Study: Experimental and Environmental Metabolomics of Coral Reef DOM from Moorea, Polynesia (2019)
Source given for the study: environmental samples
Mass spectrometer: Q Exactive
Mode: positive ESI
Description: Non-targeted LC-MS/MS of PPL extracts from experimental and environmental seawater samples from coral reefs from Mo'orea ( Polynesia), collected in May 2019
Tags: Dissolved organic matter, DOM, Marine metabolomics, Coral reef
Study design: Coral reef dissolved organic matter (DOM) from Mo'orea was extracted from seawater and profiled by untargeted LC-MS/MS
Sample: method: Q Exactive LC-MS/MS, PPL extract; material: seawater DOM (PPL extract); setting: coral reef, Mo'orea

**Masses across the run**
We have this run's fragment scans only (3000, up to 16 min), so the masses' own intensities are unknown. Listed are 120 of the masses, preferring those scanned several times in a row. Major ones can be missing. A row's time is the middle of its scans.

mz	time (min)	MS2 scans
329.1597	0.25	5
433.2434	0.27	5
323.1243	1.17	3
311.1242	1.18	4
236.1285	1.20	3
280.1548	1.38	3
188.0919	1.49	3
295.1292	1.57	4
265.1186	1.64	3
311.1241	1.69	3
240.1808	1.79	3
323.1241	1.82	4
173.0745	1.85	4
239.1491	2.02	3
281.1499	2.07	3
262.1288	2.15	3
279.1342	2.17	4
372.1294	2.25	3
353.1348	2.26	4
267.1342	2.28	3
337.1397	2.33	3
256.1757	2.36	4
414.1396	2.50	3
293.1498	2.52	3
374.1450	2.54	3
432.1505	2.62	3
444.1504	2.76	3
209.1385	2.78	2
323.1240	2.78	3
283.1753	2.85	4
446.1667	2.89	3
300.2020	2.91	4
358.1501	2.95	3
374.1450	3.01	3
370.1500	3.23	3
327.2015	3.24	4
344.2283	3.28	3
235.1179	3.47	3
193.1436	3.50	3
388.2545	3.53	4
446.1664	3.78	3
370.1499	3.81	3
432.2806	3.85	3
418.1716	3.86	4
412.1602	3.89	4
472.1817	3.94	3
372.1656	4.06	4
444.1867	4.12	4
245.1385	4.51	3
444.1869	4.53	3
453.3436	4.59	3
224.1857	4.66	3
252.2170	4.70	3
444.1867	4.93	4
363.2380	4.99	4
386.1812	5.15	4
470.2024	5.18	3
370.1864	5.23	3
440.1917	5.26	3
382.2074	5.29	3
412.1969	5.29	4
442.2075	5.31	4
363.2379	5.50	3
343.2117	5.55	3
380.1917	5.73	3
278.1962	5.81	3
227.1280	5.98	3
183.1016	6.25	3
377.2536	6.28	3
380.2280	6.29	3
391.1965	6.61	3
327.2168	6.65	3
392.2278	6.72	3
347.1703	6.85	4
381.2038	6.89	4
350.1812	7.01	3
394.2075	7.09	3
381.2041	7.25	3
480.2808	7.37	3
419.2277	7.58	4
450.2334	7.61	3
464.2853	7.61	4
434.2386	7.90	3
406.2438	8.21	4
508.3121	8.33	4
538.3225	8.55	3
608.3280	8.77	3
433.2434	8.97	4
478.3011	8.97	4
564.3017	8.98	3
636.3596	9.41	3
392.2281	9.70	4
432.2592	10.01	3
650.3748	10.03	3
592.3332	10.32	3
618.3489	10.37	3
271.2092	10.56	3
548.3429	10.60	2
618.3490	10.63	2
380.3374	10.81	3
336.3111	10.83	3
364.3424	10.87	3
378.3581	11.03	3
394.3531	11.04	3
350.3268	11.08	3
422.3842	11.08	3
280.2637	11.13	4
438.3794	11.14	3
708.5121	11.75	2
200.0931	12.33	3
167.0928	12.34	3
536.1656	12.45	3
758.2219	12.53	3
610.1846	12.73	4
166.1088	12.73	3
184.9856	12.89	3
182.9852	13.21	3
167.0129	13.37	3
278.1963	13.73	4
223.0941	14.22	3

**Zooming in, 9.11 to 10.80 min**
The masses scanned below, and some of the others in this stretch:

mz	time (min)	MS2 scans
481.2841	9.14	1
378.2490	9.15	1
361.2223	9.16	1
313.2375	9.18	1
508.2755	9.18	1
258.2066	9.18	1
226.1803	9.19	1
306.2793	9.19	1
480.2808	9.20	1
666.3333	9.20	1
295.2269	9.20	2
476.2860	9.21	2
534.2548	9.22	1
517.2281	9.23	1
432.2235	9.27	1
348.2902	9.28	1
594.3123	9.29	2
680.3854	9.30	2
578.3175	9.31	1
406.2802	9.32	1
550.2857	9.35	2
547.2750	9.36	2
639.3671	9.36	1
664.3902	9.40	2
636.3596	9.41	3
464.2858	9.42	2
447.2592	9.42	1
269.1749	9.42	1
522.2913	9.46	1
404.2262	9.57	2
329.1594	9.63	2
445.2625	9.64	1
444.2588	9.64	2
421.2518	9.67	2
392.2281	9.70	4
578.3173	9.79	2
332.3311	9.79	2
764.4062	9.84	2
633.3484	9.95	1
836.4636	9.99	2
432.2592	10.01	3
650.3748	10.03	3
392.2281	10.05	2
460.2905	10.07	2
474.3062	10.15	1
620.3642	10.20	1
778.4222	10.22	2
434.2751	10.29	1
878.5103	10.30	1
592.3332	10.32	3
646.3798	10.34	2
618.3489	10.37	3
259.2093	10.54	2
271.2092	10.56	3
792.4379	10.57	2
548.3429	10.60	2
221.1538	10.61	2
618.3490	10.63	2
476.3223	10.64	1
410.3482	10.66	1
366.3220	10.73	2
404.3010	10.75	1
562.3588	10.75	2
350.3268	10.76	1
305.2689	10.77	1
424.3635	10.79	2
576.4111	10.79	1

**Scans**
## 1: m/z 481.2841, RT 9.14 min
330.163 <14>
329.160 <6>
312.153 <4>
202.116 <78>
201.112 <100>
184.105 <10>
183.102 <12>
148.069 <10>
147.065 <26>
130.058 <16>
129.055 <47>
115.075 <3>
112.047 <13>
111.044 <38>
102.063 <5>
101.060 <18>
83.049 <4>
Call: Tentatively O=C(CCCCC(=O)OCCCCOC(=O)CCC(=O)OCCCCO)OCCCCO or a related isomer (C22H38O10, [M+NH4]+). The selected precursor is its M+1 isotope peak. Confidence 0.51.

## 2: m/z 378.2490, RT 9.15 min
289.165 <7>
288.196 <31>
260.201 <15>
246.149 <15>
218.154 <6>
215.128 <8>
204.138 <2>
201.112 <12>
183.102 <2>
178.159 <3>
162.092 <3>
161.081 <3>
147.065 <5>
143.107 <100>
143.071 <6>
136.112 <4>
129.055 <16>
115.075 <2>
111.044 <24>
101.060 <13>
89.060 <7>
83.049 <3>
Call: Ion formula C18H36NO7+; adduct and structure open. Confidence 0.99.
Fragment ions:
- 289.165: C14H25O6+ (C4H11NO lost)
- 288.196: C18H26NO2+
- 260.201: C17H26NO+
- 246.149: C15H20NO2+
- 215.128: C11H19O4+
- 201.112: C10H17O4+
- 143.107: C8H15O2+
- 143.071: C7H11O3+
- 111.044: C6H7O2+
- 101.060: C5H9O2+
- 89.060: C4H9O2+

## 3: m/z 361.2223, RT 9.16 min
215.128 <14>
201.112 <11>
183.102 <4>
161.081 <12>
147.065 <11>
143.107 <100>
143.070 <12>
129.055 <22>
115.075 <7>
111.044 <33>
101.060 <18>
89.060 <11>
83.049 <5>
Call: Tentatively 6-[6-(6-hydroxyhexanoyloxy)hexanoyloxy]hexanoic acid, O=C(O)CCCCCOC(=O)CCCCCOC(=O)CCCCCO or a related isomer (C18H32O7, [M+H]+). Confidence 0.50. Likely class: Fatty Acyls.
Fragment ions:
- 215.128: C11H19O4+
- 201.112: C10H17O4+
- 183.102: C10H15O3+
- 161.081: C7H13O4+
- 143.107: C8H15O2+
- 143.070: C7H11O3+
- 115.075: C6H11O2+
- 111.044: C6H7O2+
- 101.060: C5H9O2+
- 89.060: C4H9O2+
- 83.049: C5H7O+

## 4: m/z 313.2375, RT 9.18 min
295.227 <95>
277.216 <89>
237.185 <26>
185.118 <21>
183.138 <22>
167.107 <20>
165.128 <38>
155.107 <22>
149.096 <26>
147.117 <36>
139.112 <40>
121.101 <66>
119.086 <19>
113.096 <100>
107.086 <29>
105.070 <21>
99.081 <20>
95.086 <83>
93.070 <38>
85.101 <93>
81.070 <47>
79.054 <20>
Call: Ion formula C18H33O4+; adduct and structure open. Confidence 0.99.
Fragment ions:
- 295.227: C18H31O3+ (H2O lost)
- 277.216: C18H29O2+ (2 H2O lost)
- 237.185: C15H25O2+ (C3H8O2 lost)
- 185.118: C10H17O3+
- 183.138: C11H19O2+
- 167.107: C10H15O2+
- 165.128: C11H17O+
- 155.107: C9H15O2+
- 149.096: C10H13O+
- 147.117: C11H15+
- 139.112: C9H15O+
- 121.101: C9H13+
- 119.086: C9H11+
- 113.096: C7H13O+
- 107.086: C8H11+
- 105.070: C8H9+
- 99.081: C6H11O+
- 95.086: C7H11+
- 93.070: C7H9+
- 85.101: C6H13+
- 81.070: C6H9+
- 79.054: C6H7+

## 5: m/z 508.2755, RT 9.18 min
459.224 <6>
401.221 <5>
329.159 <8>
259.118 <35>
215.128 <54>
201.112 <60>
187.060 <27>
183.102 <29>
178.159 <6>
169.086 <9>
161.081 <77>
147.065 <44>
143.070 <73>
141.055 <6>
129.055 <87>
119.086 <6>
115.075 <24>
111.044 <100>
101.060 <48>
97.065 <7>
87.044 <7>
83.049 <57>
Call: Ion C23H42NO11+, likely [M+NH4]+ of C23H38O11; structure open. Confidence 0.99.
Fragment ions:
- 459.224: C22H35O10+
- 329.159: C16H25O7+
- 259.118: C12H19O6+
- 215.128: C11H19O4+
- 201.112: C10H17O4+
- 187.060: C8H11O5+
- 183.102: C10H15O3+
- 178.159: C12H20N+
- 169.086: C9H13O3+
- 161.081: C7H13O4+
- 143.070: C7H11O3+
- 141.055: C7H9O3+
- 119.086: C9H11+
- 115.075: C6H11O2+
- 111.044: C6H7O2+
- 101.060: C5H9O2+
- 97.065: C6H9O+
- 87.044: C4H7O2+
- 83.049: C5H7O+

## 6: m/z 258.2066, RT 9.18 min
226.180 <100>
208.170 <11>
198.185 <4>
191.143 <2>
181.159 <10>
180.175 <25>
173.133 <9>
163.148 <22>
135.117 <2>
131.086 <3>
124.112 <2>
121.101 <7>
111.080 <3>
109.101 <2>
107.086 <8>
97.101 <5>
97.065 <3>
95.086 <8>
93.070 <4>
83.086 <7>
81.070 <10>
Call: Ion C14H28NO3+, likely [M+H]+ of C14H27NO3; structure open. Confidence 0.99. Likely class: Fatty Acyls.
Candidates for C14H27NO3 [M+H]+, with the chance of each:
- 9% COC(=O)CCCCCCCCCCCC(N)=O (in silico)
- 3% 14-amino-14-oxotetradecanoic acid, NC(=O)CCCCCCCCCCCCC(=O)O (in silico)
- 88% something else
Fragment ions:
- 226.180: C13H24NO2+ (CH4O lost)
- 208.170: C13H22NO+
- 181.159: C12H21O+ (C2H7NO2 lost)
- 180.175: C12H22N+ (C2H6O3 lost)
- 173.133: C13H17+
- 163.148: C12H19+
- 121.101: C9H13+
- 107.086: C8H11+
- 97.101: C7H13+
- 95.086: C7H11+
- 93.070: C7H9+
- 83.086: C6H11+
- 81.070: C6H9+

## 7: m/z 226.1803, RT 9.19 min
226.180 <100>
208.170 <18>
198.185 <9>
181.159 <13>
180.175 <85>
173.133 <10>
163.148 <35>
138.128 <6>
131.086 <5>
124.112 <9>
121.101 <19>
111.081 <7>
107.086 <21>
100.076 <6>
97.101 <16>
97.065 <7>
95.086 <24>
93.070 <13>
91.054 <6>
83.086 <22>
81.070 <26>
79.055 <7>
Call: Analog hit: Brassylic acid | O=C(O)CCCCCCCCCCCC(=O)O | [M+H-H2O]+ | delta -0.9840 | +HN -O. That gives C13H24NO2+. Reads as O replaced by NH (such as acid to amide). The formula is firmer than the structure.
Fragment ions:
- 226.180: C13H24NO2+ precursor
- 208.170: C13H22NO+ (H2O lost)
- 181.159: C12H21O+ (CH3NO lost)
- 180.175: C12H22N+ (CH2O2 lost)
- 173.133: C13H17+ (2 H2O + NH3 lost)
- 163.148: C12H19+ (CH5NO2 lost)
- 138.128: C9H16N+ (C4H8O2 lost)
- 131.086: C10H11+
- 124.112: C8H14N+
- 121.101: C9H13+
- 111.081: C7H11O+
- 107.086: C8H11+
- 100.076: C5H10NO+
- 97.101: C7H13+
- 97.065: C6H9O+
- 95.086: C7H11+
- 93.070: C7H9+
- 91.054: C7H7+
- 83.086: C6H11+
- 81.070: C6H9+
- 79.055: C6H7+

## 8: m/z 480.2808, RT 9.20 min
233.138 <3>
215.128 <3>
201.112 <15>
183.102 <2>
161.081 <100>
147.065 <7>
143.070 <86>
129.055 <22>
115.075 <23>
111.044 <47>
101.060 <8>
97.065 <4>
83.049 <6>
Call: Ion C22H42NO10+, likely [M+NH4]+ of C22H38O10; structure open. Confidence 0.99.
Fragment ions:
- 201.112: C10H17O4+
- 161.081: C7H13O4+
- 143.070: C7H11O3+
- 115.075: C6H11O2+
- 111.044: C6H7O2+
- 101.060: C5H9O2+
- 83.049: C5H7O+

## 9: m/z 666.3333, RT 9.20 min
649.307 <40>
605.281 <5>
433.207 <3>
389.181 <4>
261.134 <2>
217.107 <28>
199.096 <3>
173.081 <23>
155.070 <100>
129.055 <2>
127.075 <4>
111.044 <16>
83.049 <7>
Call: Ion C30H52NO15+, likely [M+NH4]+ of C30H48O15; structure open. Confidence 0.95. Likely class: Carboxylic acids and derivatives.
Candidates for C30H48O15 [M+NH4]+, with the chance of each:
- 21% O=C1CCCCC(=O)OCCOCCOC(=O)CCCCC(=O)OCCOCCOC(=O)CCCCC(=O)OCCOCCO1 (in silico)
- 79% something else
Fragment ions:
- 649.307: C30H49O15+ (NH3 lost)
- 605.281: C28H45O14+ (C2H7NO lost)
- 217.107: C10H17O5+
- 173.081: C8H13O4+
- 155.070: C8H11O3+
- 127.075: C7H11O2+
- 111.044: C6H7O2+
- 83.049: C5H7O+

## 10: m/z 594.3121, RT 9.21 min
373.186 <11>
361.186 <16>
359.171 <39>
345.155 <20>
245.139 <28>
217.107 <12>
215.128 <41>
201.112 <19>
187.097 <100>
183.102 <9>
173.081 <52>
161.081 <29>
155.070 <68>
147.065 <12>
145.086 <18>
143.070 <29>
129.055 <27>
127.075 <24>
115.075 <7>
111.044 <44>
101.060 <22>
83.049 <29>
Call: Ion C27H48NO13+, likely [M+NH4]+ of C27H44O13; structure open. Confidence 0.91.
Fragment ions:
- 373.186: C18H29O8+
- 361.186: C17H29O8+
- 359.171: C17H27O8+
- 345.155: C16H25O8+
- 245.139: C12H21O5+
- 217.107: C10H17O5+
- 215.128: C11H19O4+
- 201.112: C10H17O4+
- 187.097: C9H15O4+
- 183.102: C10H15O3+
- 173.081: C8H13O4+
- 161.081: C7H13O4+
- 155.070: C8H11O3+
- 145.086: C7H13O3+
- 143.070: C7H11O3+
- 127.075: C7H11O2+
- 115.075: C6H11O2+
- 111.044: C6H7O2+
- 101.060: C5H9O2+
- 83.049: C5H7O+

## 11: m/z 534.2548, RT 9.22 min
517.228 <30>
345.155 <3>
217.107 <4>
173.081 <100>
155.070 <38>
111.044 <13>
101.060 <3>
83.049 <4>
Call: Ion C24H40NO12+, likely [M+NH4]+ of C24H36O12; structure open. Confidence 0.93.
Candidates for C24H36O12 [M+NH4]+, with the chance of each:
- 22% O=C1CCCCC(=O)OCCOC(=O)CCCCC(=O)OCCOC(=O)CCCCC(=O)OCCO1 (in silico)
- 78% something else
Fragment ions:
- 517.228: C24H37O12+ (NH3 lost)
- 173.081: C8H13O4+
- 155.070: C8H11O3+
- 111.044: C6H7O2+
- 83.049: C5H7O+

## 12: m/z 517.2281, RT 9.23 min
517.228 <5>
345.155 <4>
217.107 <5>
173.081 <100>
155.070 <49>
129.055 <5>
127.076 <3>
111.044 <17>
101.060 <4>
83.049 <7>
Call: Elutes with scan 11, and together they fit one molecule, C24H36O12, as [M+NH4]+ there and [M+H]+ here. The ion is then C24H37O12+.
Fragment ions:
- 517.228: C24H37O12+ precursor
- 217.107: C10H17O5+
- 173.081: C8H13O4+
- 155.070: C8H11O3+
- 111.044: C6H7O2+
- 101.060: C5H9O2+
- 83.049: C5H7O+

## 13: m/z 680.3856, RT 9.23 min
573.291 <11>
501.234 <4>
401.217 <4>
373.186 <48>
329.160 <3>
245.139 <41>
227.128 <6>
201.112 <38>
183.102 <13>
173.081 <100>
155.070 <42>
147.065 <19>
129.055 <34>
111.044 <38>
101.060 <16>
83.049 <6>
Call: Ion C32H58NO14+, likely [M+NH4]+ of C32H54O14; structure open. Confidence 0.96.
Fragment ions:
- 401.217: C20H33O8+
- 373.186: C18H29O8+
- 245.139: C12H21O5+
- 227.128: C12H19O4+
- 201.112: C10H17O4+
- 183.102: C10H15O3+
- 173.081: C8H13O4+
- 155.070: C8H11O3+
- 111.044: C6H7O2+
- 101.060: C5H9O2+
- 83.049: C5H7O+

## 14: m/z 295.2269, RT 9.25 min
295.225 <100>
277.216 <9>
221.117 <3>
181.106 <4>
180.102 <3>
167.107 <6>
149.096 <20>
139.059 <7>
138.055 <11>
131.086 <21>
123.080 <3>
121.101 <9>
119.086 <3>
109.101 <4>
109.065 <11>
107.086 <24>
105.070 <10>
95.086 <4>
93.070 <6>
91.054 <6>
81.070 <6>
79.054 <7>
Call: Ion formula C18H31O3+; adduct and structure open. Confidence 1.00.
Fragment ions:
- 295.225: C18H31O3+ precursor
- 277.216: C18H29O2+ (H2O lost)
- 167.107: C10H15O2+
- 149.096: C10H13O+
- 131.086: C10H11+
- 123.080: C8H11O+
- 121.101: C9H13+
- 119.086: C9H11+
- 109.101: C8H13+
- 109.065: C7H9O+
- 107.086: C8H11+
- 105.070: C8H9+
- 95.086: C7H11+
- 93.070: C7H9+
- 91.054: C7H7+
- 81.070: C6H9+
- 79.054: C6H7+

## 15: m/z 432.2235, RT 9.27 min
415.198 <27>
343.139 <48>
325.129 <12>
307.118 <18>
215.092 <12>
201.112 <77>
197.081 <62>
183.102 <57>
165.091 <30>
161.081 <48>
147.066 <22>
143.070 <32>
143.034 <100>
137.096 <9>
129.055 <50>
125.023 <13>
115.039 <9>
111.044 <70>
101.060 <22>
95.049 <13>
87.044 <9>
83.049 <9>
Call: Ion C20H34NO9+, likely [M+NH4]+ of C20H30O9; structure open. Confidence 0.98.
Fragment ions:
- 415.198: C20H31O9+ (NH3 lost)
- 343.139: C16H23O8+ (C4H11NO lost)
- 215.092: C10H15O5+
- 201.112: C10H17O4+
- 197.081: C10H13O4+
- 183.102: C10H15O3+
- 165.091: C10H13O2+
- 161.081: C7H13O4+
- 143.070: C7H11O3+
- 143.034: C6H7O4+
- 137.096: C9H13O+
- 125.023: C6H5O3+
- 115.039: C5H7O3+
- 111.044: C6H7O2+
- 101.060: C5H9O2+
- 95.049: C6H7O+
- 87.044: C4H7O2+
- 83.049: C5H7O+

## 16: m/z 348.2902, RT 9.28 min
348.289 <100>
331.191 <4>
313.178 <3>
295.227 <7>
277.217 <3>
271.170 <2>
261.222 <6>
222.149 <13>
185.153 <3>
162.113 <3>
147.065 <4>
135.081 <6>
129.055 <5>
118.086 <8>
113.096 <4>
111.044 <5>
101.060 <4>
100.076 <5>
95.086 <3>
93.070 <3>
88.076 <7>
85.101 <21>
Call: Ion formula C22H38NO2+; adduct and structure open. Confidence 1.00. Likely class: Benzene and substituted derivatives.
Fragment ions:
- 348.289: C22H38NO2+ precursor
- 277.217: C18H29O2+ (C4H9N lost)
- 261.222: C18H29O+ (C4H9NO lost)
- 222.149: C13H20NO2+
- 185.153: C11H21O2+
- 135.081: C9H11O+
- 118.086: C5H12NO2+
- 113.096: C7H13O+
- 111.044: C6H7O2+
- 101.060: C5H9O2+
- 100.076: C5H10NO+
- 95.086: C7H11+
- 93.070: C7H9+
- 88.076: C4H10NO+
- 85.101: C6H13+

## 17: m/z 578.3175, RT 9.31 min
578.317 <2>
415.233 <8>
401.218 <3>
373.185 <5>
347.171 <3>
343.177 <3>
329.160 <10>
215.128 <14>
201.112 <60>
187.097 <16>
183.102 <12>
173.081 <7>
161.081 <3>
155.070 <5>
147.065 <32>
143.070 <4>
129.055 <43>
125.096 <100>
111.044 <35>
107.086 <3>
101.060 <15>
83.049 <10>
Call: Ion C27H48NO12+, likely [M+NH4]+ of C27H44O12; structure open. Confidence 0.96. Likely class: Carboxylic acids and derivatives.
Fragment ions:
- 578.317: C27H48NO12+ precursor
- 415.233: C21H35O8+
- 373.185: C18H29O8+
- 329.160: C16H25O7+
- 215.128: C11H19O4+
- 201.112: C10H17O4+
- 187.097: C9H15O4+
- 183.102: C10H15O3+
- 173.081: C8H13O4+
- 155.070: C8H11O3+
- 125.096: C8H13O+
- 111.044: C6H7O2+
- 101.060: C5H9O2+
- 83.049: C5H7O+

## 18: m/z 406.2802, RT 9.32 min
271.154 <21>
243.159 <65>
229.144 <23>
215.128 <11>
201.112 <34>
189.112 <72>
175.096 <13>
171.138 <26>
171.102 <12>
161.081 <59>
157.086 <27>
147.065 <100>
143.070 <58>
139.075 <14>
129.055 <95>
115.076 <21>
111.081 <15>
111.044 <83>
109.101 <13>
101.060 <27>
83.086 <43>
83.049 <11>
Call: Ion C20H40NO7+, likely [M+NH4]+ of C20H36O7; structure open. Confidence 0.95.
Fragment ions:
- 243.159: C13H23O4+
- 229.144: C12H21O4+
- 215.128: C11H19O4+
- 201.112: C10H17O4+
- 189.112: C9H17O4+
- 175.096: C8H15O4+
- 171.138: C10H19O2+
- 171.102: C9H15O3+
- 161.081: C7H13O4+
- 157.086: C8H13O3+
- 143.070: C7H11O3+
- 139.075: C8H11O2+
- 115.076: C6H11O2+
- 111.081: C7H11O+
- 111.044: C6H7O2+
- 109.101: C8H13+
- 101.060: C5H9O2+
- 83.086: C6H11+
- 83.049: C5H7O+

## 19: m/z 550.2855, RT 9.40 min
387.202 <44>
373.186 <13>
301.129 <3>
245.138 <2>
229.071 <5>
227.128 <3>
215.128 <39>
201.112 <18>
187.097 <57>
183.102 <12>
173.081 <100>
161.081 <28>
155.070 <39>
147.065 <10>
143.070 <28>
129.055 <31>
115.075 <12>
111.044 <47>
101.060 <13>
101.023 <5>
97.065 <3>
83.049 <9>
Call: Ion C25H44NO12+, likely [M+NH4]+ of C25H40O12; structure open. Confidence 0.95. Likely class: Carboxylic acids and derivatives.
Fragment ions:
- 387.202: C19H31O8+
- 373.186: C18H29O8+
- 229.071: C10H13O6+
- 215.128: C11H19O4+
- 201.112: C10H17O4+
- 187.097: C9H15O4+
- 183.102: C10H15O3+
- 173.081: C8H13O4+
- 161.081: C7H13O4+
- 155.070: C8H11O3+
- 143.070: C7H11O3+
- 115.075: C6H11O2+
- 111.044: C6H7O2+
- 101.060: C5H9O2+
- 101.023: C4H5O3+
- 83.049: C5H7O+

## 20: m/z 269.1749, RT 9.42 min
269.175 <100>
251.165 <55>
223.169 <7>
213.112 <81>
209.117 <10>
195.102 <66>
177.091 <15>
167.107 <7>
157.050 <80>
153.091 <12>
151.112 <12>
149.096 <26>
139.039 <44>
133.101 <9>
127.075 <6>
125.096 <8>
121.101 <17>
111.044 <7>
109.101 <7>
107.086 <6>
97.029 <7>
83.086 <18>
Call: Ion formula C15H25O4+; adduct and structure open. Confidence 1.00.
Fragment ions:
- 269.175: C15H25O4+ precursor
- 251.165: C15H23O3+ (H2O lost)
- 223.169: C14H23O2+ (CH2O2 lost)
- 213.112: C11H17O4+ (C4H8 lost)
- 209.117: C12H17O3+ (C3H8O lost)
- 195.102: C11H15O3+ (C4H10O lost)
- 167.107: C10H15O2+
- 157.050: C7H9O4+
- 153.091: C9H13O2+
- 151.112: C10H15O+
- 149.096: C10H13O+
- 139.039: C7H7O3+
- 133.101: C10H13+
- 127.075: C7H11O2+
- 125.096: C8H13O+
- 121.101: C9H13+
- 111.044: C6H7O2+
- 109.101: C8H13+
- 107.086: C8H11+
- 97.029: C5H5O2+
- 83.086: C6H11+

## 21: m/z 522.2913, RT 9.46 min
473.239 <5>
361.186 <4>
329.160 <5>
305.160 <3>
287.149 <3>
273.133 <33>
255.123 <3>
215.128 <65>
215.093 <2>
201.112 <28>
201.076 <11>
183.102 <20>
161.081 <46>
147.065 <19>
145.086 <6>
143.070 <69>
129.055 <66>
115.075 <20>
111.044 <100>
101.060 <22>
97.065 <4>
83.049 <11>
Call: Ion C24H44NO11+, likely [M+NH4]+ of C24H40O11; structure open. Confidence 0.99.
Fragment ions:
- 473.239: C23H37O10+
- 329.160: C16H25O7+
- 273.133: C13H21O6+
- 215.128: C11H19O4+
- 201.112: C10H17O4+
- 201.076: C9H13O5+
- 183.102: C10H15O3+
- 161.081: C7H13O4+
- 145.086: C7H13O3+
- 143.070: C7H11O3+
- 115.075: C6H11O2+
- 111.044: C6H7O2+
- 101.060: C5H9O2+
- 97.065: C6H9O+
- 83.049: C5H7O+

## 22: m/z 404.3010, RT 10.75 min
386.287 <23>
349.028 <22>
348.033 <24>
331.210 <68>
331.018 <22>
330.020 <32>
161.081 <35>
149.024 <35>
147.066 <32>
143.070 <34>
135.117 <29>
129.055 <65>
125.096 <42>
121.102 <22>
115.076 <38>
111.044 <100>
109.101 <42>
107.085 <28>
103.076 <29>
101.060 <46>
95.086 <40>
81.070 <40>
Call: Tentative composition C21H42NO6+. Confidence 0.61.
Fragment ions:
- 161.081: C7H13O4+
- 149.024: C8H5O3+
- 143.070: C7H11O3+
- 135.117: C10H15+
- 125.096: C8H13O+
- 121.102: C9H13+
- 115.076: C6H11O2+
- 111.044: C6H7O2+
- 109.101: C8H13+
- 107.085: C8H11+
- 103.076: C5H11O2+
- 101.060: C5H9O2+
- 95.086: C7H11+
- 81.070: C6H9+

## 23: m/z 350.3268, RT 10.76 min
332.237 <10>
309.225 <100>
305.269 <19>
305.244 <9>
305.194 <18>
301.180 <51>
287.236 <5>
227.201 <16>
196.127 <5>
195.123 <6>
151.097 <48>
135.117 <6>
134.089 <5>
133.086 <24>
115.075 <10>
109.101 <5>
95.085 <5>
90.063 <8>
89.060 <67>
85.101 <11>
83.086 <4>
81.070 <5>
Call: Tentative composition C19H44NO4+.

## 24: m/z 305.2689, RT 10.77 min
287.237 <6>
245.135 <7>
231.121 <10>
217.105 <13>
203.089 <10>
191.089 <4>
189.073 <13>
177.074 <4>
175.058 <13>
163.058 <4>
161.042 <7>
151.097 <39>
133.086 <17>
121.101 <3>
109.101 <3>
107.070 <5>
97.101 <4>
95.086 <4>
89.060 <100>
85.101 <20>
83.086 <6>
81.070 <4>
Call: Tentatively 2-[2-(2-undecoxyethoxy)ethoxy]ethanol, CCCCCCCCCCCOCCOCCOCCO or a related isomer (C17H36O4, [M+H]+). Confidence 0.67. Likely class: Organooxygen compounds.
Fragment ions:
- 151.097: C6H15O4+
- 107.070: C4H11O3+
- 85.101: C6H13+
- 83.086: C6H11+

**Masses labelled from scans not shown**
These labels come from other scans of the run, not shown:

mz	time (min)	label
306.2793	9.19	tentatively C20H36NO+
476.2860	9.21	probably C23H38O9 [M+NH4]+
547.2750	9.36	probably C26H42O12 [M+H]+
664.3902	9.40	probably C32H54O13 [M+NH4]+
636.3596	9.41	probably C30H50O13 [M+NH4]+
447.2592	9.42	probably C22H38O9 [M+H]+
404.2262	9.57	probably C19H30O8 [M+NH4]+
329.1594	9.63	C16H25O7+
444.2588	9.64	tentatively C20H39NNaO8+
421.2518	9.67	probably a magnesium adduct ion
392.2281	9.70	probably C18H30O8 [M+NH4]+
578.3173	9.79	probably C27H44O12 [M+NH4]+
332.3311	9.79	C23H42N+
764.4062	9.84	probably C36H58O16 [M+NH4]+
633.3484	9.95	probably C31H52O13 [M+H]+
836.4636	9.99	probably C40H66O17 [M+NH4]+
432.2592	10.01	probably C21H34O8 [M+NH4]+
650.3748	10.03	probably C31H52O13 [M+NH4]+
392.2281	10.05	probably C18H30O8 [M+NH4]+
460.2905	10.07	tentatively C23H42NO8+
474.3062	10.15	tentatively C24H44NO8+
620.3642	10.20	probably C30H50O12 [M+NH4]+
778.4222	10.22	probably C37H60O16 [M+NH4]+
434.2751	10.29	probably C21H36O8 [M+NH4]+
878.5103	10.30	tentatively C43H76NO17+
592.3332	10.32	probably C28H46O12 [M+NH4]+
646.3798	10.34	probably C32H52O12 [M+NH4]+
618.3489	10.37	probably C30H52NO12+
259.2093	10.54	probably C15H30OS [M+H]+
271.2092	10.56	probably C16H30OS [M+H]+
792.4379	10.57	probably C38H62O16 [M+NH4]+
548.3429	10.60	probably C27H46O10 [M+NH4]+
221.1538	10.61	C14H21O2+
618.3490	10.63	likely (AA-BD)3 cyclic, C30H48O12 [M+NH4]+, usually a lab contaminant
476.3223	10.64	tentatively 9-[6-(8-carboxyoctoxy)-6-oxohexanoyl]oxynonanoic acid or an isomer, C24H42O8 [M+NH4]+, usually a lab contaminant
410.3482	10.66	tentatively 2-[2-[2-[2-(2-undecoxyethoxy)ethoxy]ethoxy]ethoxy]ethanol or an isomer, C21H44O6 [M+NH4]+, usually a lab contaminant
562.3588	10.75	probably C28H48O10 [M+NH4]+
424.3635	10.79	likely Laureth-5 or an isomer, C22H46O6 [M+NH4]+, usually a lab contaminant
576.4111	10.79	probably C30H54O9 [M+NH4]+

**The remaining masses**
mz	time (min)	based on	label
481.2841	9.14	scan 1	perhaps an isotope peak of C22H42NO10+
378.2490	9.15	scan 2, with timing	probably [M+NH4]+ of the molecule that gives 361.2223 (C18H32O7), usually a lab contaminant
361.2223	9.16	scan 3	tentatively 6-[6-(6-hydroxyhexanoyloxy)hexanoyloxy]hexanoic acid or an isomer, C18H32O7 [M+H]+, usually a lab contaminant
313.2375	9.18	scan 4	C18H33O4+
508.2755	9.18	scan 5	probably C23H38O11 [M+NH4]+
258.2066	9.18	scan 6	probably C14H27NO3 [M+H]+
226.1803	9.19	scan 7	C13H24NO2+
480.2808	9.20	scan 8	probably C22H38O10 [M+NH4]+
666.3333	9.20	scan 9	probably C30H48O15 [M+NH4]+
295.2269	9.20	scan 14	C18H31O3+
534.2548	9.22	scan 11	probably C24H36O12 [M+NH4]+
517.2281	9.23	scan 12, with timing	probably [M+H]+ of the molecule that gives 534.2548 (C24H36O12)
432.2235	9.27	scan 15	probably C20H30O9 [M+NH4]+
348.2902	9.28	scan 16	C22H38NO2+
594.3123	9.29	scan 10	probably C27H44O13 [M+NH4]+
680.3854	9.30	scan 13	probably C32H54O14 [M+NH4]+
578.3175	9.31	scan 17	probably C27H44O12 [M+NH4]+
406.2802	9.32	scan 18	probably C20H36O7 [M+NH4]+
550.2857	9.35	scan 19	probably C25H40O12 [M+NH4]+
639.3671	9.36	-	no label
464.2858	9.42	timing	probably [M+NH4]+ of the molecule that gives 447.2592 (C22H38O9)
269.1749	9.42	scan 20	C15H25O4+
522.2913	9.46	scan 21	probably C24H40O11 [M+NH4]+
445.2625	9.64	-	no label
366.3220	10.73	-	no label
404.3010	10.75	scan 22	tentatively C21H42NO6+
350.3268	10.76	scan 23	tentatively C19H44NO4+, in a PEG-type series, so probably a contaminant
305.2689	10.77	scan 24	tentatively 2-[2-(2-undecoxyethoxy)ethoxy]ethanol or an isomer, C17H36O4 [M+H]+, usually a lab contaminant

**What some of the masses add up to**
- At 9.16 min, 2 masses probably come from one molecule, tentatively 6-[6-(6-hydroxyhexanoyloxy)hexanoyloxy]hexanoic acid or an isomer (C18H32O7), usually a lab contaminant: 361.2223 [M+H]+ and 378.2490 [M+NH4]+.
- At 9.22 min, 2 masses probably come from one molecule, C24H36O12: 534.2548 [M+NH4]+ and 517.2281 [M+H]+.
- At 9.42 min, 2 masses probably come from one molecule, C22H38O9: 447.2592 [M+H]+ and 464.2858 [M+NH4]+.